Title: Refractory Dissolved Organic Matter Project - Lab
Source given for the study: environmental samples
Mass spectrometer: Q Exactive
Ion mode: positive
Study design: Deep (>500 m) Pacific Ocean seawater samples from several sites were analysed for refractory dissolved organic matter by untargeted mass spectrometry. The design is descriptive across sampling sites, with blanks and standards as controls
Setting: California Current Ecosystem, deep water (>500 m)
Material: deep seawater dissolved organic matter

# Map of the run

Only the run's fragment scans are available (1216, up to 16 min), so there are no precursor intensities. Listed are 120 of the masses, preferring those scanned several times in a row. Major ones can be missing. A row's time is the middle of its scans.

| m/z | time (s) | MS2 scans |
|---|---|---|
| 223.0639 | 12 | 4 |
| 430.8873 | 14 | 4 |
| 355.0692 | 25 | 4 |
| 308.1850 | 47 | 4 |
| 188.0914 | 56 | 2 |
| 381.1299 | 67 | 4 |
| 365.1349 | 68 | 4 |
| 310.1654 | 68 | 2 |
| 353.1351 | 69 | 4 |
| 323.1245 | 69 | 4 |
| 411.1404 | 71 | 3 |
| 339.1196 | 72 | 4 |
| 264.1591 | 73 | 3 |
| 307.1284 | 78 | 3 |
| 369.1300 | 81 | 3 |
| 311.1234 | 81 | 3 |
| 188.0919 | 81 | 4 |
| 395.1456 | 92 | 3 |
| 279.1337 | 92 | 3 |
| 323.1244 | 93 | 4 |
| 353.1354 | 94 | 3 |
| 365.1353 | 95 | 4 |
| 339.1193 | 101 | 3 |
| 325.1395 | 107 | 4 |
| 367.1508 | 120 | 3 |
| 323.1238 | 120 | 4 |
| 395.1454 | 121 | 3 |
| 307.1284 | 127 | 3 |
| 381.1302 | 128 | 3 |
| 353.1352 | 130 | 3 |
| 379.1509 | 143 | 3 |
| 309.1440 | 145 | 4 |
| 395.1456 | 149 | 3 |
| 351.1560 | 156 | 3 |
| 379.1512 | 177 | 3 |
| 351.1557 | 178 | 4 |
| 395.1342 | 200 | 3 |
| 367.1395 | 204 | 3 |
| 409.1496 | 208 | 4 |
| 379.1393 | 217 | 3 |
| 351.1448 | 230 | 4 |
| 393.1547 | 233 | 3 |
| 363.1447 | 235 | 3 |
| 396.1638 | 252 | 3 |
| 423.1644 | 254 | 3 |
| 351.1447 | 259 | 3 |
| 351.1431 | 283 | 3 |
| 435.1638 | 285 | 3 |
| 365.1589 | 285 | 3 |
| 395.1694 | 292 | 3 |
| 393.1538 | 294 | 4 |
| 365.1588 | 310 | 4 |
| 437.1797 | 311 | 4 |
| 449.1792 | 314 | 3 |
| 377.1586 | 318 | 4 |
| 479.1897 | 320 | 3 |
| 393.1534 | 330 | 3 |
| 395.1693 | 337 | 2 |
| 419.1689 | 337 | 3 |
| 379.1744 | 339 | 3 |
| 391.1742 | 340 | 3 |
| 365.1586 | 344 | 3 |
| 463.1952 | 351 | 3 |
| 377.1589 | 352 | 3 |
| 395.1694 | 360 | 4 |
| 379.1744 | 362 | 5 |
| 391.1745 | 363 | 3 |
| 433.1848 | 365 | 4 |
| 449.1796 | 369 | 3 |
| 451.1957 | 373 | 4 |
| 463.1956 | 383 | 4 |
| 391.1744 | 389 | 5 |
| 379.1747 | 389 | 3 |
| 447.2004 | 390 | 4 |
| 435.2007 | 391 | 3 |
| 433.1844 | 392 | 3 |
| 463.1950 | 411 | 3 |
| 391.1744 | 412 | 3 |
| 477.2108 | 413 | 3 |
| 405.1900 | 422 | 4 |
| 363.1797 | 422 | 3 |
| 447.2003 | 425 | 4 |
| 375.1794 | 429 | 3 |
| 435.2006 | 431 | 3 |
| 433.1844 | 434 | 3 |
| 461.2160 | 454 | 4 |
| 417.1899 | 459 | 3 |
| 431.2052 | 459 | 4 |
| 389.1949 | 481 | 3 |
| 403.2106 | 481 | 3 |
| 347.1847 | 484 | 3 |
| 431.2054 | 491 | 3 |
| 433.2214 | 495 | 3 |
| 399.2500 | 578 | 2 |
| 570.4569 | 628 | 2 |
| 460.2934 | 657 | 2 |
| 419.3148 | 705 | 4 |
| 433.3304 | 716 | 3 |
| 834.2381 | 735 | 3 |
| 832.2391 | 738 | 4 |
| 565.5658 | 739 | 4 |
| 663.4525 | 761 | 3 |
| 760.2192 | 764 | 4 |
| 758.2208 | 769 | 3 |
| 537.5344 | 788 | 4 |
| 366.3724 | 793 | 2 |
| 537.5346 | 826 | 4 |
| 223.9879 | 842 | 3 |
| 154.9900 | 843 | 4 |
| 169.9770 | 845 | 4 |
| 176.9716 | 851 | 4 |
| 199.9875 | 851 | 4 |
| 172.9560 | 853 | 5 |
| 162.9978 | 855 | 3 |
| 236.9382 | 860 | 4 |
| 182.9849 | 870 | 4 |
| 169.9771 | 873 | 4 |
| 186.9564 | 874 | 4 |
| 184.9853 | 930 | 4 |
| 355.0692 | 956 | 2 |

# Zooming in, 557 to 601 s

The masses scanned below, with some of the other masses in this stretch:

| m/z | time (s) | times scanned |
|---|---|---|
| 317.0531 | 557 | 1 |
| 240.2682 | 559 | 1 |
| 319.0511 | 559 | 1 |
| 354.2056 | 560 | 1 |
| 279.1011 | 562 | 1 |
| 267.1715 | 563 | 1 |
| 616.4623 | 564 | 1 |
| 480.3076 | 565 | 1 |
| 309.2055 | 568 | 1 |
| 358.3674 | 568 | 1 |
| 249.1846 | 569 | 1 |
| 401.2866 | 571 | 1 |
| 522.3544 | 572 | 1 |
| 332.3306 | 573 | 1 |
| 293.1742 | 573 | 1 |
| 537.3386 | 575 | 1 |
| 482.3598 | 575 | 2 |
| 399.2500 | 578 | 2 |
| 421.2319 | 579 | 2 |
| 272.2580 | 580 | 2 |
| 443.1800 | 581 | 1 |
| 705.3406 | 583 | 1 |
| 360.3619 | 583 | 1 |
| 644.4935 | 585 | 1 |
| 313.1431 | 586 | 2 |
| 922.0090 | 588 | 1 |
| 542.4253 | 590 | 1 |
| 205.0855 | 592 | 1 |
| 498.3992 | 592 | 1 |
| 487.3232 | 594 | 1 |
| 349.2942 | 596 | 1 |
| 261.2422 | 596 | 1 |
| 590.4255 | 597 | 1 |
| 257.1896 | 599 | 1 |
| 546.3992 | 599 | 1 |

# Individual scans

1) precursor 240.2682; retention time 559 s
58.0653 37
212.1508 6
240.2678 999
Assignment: Composition C16H34N+; not identified further. A better scan would help confirm this.
Peak assignments:
  58.0653 C3H8N+
  240.2678 precursor

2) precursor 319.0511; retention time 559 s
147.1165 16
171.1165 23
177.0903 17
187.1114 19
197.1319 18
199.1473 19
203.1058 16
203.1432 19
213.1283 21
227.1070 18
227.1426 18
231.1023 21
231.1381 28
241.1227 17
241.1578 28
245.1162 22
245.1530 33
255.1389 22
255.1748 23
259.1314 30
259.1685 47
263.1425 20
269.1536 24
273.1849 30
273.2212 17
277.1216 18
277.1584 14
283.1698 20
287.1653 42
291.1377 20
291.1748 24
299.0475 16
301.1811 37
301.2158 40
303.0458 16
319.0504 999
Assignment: No confident formula. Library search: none.

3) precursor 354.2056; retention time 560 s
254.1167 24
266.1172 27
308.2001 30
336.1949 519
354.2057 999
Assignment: Composition C22H28NO3+; not identified further.
Peak assignments:
  254.1167 C16H16NO2+
  266.1172 C17H16NO2+
  308.2001 C21H26NO+
  336.1949 C22H26NO2+
  354.2057 precursor

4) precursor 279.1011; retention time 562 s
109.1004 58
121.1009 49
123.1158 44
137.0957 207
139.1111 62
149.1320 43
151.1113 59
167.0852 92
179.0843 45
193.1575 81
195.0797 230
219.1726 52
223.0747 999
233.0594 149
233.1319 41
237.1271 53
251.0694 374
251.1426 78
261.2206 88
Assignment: Ion C18H15O3+, likely [M+H]+ of C18H14O3; structure open.
Ranked candidates:
  2-ethoxy-3-phenylnaphthalene-1,4-dione, CCOC1=C(c2ccccc2)C(=O)c2ccccc2C1=O as [M+H]+: 49%
  2-ethoxy-6-phenylnaphthalene-1,4-dione, CCOC1=CC(=O)c2cc(-c3ccccc3)ccc2C1=O as [M+H]+: 7%
  ethyl 2-[3-(2-hydroxyphenyl)prop-2-enoyl]benzoate, CCOC(=O)c1ccccc1C(=O)C=Cc1ccccc1O as [M+H-H2O]+: 4%
  CCOC1=C(c2ccccc2)C(=O)C(=O)c2ccccc21 as [M+H]+ (in silico): 3%
  not listed: 37%
Peak assignments:
  167.0852 C13H11+
  179.0843 C14H11+
  195.0797 C14H11O+
  223.0747 C15H11O2+
  233.0594 C16H9O2+
  251.0694 C16H11O3+

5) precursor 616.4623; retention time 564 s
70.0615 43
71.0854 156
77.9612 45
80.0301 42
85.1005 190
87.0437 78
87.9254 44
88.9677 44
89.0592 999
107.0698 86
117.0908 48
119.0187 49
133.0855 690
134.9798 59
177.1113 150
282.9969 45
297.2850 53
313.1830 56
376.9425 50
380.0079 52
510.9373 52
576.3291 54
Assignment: Ion C30H66NO11+, likely [M+NH4]+ of C30H62O11; structure open. Class: Organooxygen compounds.
Ranked candidates for C30H62O11 [M+NH4]+:
  CCCCCCCCCCOCCOCCOCCOCCOCCOCCOCCOCCOCCOCCO: 46%
  not listed: 54%
Peak assignments:
  71.0854 C5H11+
  85.1005 C6H13+
  87.0437 C4H7O2+
  89.0592 C4H9O2+
  107.0698 C4H11O3+
  117.0908 C6H13O2+
  133.0855 C6H13O3+
  177.1113 C8H17O4+

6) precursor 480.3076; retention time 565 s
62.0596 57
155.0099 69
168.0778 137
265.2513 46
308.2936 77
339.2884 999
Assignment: LPE 18:1, C23H46NO7P, [M+H]+; lysophosphatidylethanolamine by its class-specific fragments.
Peak assignments:
  62.0596 C2H8NO+
  155.0099 C3H8O5P+
  168.0778 C5H15NO3P+
  265.2513 C18H33O+
  308.2936 C20H38NO+
  339.2884 C21H39O3+

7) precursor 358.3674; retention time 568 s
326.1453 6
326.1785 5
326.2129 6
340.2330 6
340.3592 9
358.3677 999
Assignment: Tentative composition C22H48NO2+.

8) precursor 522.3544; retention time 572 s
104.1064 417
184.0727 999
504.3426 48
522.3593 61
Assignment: Level 3: LPC 18:1 | C26H52NO7P | [M+H]+. Double-bond position and branching are not determined.
Peak assignments:
  104.1064 C5H14NO+
  184.0727 C5H15NO4P+
  504.3426 C26H51NO6P+
  522.3593 precursor

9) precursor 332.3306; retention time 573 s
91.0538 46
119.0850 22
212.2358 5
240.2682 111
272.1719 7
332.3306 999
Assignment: Composition C23H42N+; not identified further. Class: Benzene and substituted derivatives.
Peak assignments:
  91.0538 C7H7+
  119.0850 C9H11+
  212.2358 C14H30N+
  240.2682 C16H34N+
  332.3306 precursor

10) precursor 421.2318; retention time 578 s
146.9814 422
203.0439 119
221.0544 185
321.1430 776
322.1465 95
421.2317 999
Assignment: Ion C18H39NaO7P+, likely [M+Na]+ of C18H39O7P; structure open.
Ranked candidates for C18H39O7P [M+Na]+:
  Tri(butoxyethyl)phosphate, CCCCOCCOP(=O)(OCCOCCCC)OCCOCCCC: 17%
  not listed: 83%
Peak assignments:
  146.9814 C2H5NaO4P+
  203.0439 C6H13NaO4P+
  221.0544 C6H15NaO5P+
  321.1430 C12H27NaO6P+
  421.2317 precursor

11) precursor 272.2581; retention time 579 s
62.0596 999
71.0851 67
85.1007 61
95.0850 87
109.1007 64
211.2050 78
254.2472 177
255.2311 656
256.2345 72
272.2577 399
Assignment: Level 3: NAE 14:0 | C16H33NO2 | [M+H]+. Branching and the place of the chain on the backbone are not determined.
Peak assignments:
  62.0596 C2H8NO+
  71.0851 C5H11+
  85.1007 C6H13+
  95.0850 C7H11+
  109.1007 C8H13+
  211.2050 C14H27O+
  254.2472 C16H32NO+
  255.2311 C16H31O2+
  272.2577 precursor

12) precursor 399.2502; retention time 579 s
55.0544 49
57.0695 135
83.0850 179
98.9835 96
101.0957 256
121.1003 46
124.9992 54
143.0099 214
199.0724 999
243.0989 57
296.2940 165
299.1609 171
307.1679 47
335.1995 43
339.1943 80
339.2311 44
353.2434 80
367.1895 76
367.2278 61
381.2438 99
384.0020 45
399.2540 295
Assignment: Elutes with scan 10, and together they fit one molecule, C18H39O7P, as [M+Na]+ there and [M+H]+ here. [M+H]+ of C18H39O7P. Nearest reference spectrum Tri(butoxyethyl)phosphate, CCCCOCCOP(=O)(OCCOCCCC)OCCOCCCC; the fit is partial, so an isomer is as likely.
Peak assignments:
  57.0695 C4H9+
  83.0850 C6H11+
  98.9835 H4O4P+
  101.0957 C6H13O+
  124.9992 C2H6O4P+
  143.0099 C2H8O5P+
  199.0724 C6H16O5P+
  243.0989 C8H20O6P+
  299.1609 C12H28O6P+

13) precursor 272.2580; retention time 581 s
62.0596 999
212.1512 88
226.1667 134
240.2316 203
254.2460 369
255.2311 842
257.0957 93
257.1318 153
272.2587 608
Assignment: Level 3: NAE 14:0 | C16H33NO2 | [M+H]+.
Peak assignments:
  62.0596 C2H8NO+
  240.2316 C15H30NO+
  254.2460 C16H32NO+
  255.2311 C16H31O2+
  272.2587 precursor

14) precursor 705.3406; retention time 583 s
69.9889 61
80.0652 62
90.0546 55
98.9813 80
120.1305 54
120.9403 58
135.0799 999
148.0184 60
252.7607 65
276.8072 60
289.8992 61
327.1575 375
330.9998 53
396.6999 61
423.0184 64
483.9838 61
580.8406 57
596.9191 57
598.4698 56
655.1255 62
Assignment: Small ions: 135.0799 C9H11O+, 90.0546 C3H8NO2+. No confident formula. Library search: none.

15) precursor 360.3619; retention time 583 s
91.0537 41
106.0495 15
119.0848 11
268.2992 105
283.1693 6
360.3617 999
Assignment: Composition C25H46N+; not identified further.
Peak assignments:
  91.0537 C7H7+
  119.0848 C9H11+
  268.2992 C18H38N+
  360.3617 precursor

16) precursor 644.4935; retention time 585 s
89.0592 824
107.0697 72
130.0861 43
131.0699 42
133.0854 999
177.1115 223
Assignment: Ion C32H70NO11+, likely [M+NH4]+ of C32H66O11; structure open. Class: Organooxygen compounds.
Ranked candidates for C32H66O11 [M+NH4]+:
  CCCCCCCCCCCCOCCOCCOCCOCCOCCOCCOCCOCCOCCOCCO: 37%
  CC(C)CC(C)CC(CC(C)C)OCCOCCOCCOCCOCCOCCOCCOCCOCCOCCO: 6%
  CCCCCCCCCCC(C)OCCOCCOCCOCCOCCOCCOCCOCCOCCOCCO (in silico): 4%
  not listed: 53%
Peak assignments:
  89.0592 C4H9O2+
  107.0697 C4H11O3+
  131.0699 C6H11O3+
  133.0854 C6H13O3+
  177.1115 C8H17O4+

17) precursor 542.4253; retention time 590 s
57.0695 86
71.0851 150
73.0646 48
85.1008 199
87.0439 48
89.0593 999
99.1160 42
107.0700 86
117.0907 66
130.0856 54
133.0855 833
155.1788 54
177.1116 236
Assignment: Composition C27H60NO9+; not identified further. Class: Organooxygen compounds.
Peak assignments:
  57.0695 C4H9+
  71.0851 C5H11+
  73.0646 C4H9O+
  85.1008 C6H13+
  87.0439 C4H7O2+
  89.0593 C4H9O2+
  99.1160 C7H15+
  107.0700 C4H11O3+
  117.0907 C6H13O2+
  133.0855 C6H13O3+
  155.1788 C11H23+
  177.1116 C8H17O4+

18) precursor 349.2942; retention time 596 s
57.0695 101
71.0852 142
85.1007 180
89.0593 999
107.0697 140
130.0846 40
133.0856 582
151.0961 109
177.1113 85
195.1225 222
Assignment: Ion C19H41O5+, likely [M+H]+ of C19H40O5; structure open.
Peak assignments:
  57.0695 C4H9+
  71.0852 C5H11+
  85.1007 C6H13+
  107.0697 C4H11O3+
  151.0961 C6H15O4+
  195.1225 C8H19O5+

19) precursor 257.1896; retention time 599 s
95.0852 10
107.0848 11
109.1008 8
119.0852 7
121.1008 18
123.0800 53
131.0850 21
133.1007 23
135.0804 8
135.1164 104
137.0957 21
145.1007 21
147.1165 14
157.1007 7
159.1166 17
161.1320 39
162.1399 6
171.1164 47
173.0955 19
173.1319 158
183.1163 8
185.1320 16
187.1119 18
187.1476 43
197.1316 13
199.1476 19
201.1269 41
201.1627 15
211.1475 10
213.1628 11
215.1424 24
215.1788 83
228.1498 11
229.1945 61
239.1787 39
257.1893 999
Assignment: Composition C18H25O+; not identified further.
Peak assignments:
  95.0852 C7H11+
  107.0848 C8H11+
  109.1008 C8H13+
  119.0852 C9H11+
  121.1008 C9H13+
  123.0800 C8H11O+
  131.0850 C10H11+
  133.1007 C10H13+
  135.0804 C9H11O+
  135.1164 C10H15+
  137.0957 C9H13O+
  145.1007 C11H13+
  147.1165 C11H15+
  157.1007 C12H13+
  159.1166 C12H15+
  161.1320 C12H17+
  171.1164 C13H15+
  173.0955 C12H13O+
  173.1319 C13H17+
  183.1163 C14H15+
  185.1320 C14H17+
  187.1119 C13H15O+
  187.1476 C14H19+
  197.1316 C15H17+
  199.1476 C15H19+
  201.1269 C14H17O+
  201.1627 C15H21+
  211.1475 C16H19+
  213.1628 C16H21+
  215.1424 C15H19O+
  215.1788 C16H23+
  229.1945 C17H25+
  239.1787 C18H23+
  257.1893 precursor

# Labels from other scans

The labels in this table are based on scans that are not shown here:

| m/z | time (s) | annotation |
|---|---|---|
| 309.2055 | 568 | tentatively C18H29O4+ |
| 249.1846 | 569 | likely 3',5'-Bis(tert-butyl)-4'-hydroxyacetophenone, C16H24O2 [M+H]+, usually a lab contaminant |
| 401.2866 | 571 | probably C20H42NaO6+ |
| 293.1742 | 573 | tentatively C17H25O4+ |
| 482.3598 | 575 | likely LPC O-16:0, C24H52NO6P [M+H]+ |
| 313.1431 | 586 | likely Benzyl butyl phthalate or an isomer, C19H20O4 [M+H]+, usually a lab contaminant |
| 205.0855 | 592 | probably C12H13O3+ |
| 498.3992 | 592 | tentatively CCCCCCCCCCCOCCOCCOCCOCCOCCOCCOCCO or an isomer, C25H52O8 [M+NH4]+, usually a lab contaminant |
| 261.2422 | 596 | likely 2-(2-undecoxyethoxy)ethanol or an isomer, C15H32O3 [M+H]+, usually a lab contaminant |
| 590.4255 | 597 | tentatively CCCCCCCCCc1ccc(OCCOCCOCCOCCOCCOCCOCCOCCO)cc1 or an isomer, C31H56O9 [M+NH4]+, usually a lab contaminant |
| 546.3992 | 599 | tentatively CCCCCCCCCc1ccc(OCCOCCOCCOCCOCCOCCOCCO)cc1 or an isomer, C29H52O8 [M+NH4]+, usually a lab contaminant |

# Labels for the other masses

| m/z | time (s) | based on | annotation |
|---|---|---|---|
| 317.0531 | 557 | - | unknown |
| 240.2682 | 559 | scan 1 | probably C16H34N+ |
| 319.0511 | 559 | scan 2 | unknown |
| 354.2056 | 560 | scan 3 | C22H28NO3+ |
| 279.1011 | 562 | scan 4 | probably C18H14O3 [M+H]+ |
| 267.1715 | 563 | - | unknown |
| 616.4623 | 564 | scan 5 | probably C30H62O11 [M+NH4]+ |
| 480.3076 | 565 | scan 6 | LPE 18:1, C23H46NO7P [M+H]+ |
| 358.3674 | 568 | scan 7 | tentatively C22H48NO2+ |
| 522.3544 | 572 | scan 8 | LPC 18:1, C26H52NO7P [M+H]+ |
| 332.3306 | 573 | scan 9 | C23H42N+ |
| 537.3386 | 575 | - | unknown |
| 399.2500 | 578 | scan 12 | tentatively Tri(butoxyethyl)phosphate or an isomer, C18H39O7P [M+H]+, usually a lab contaminant |
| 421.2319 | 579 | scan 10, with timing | probably [M+Na]+ of the molecule that gives 399.2500 (tentatively Tri(butoxyethyl)phosphate or an isomer), usually a lab contaminant |
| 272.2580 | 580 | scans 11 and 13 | NAE 14:0, C16H33NO2 [M+H]+ |
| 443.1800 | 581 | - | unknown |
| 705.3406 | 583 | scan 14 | unknown |
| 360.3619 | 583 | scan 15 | C25H46N+ |
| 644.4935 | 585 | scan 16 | probably C32H66O11 [M+NH4]+, in a PEG-type series, so probably a contaminant |
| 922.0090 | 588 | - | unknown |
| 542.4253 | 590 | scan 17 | C27H60NO9+ |
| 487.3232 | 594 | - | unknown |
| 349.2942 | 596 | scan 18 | probably C19H40O5 [M+H]+ |
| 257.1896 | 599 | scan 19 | C18H25O+ |

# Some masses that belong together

- At 578 s, 2 masses probably come from one molecule, tentatively Tri(butoxyethyl)phosphate or an isomer (C18H39O7P), usually a lab contaminant: 399.2500 [M+H]+ and 421.2319 [M+Na]+.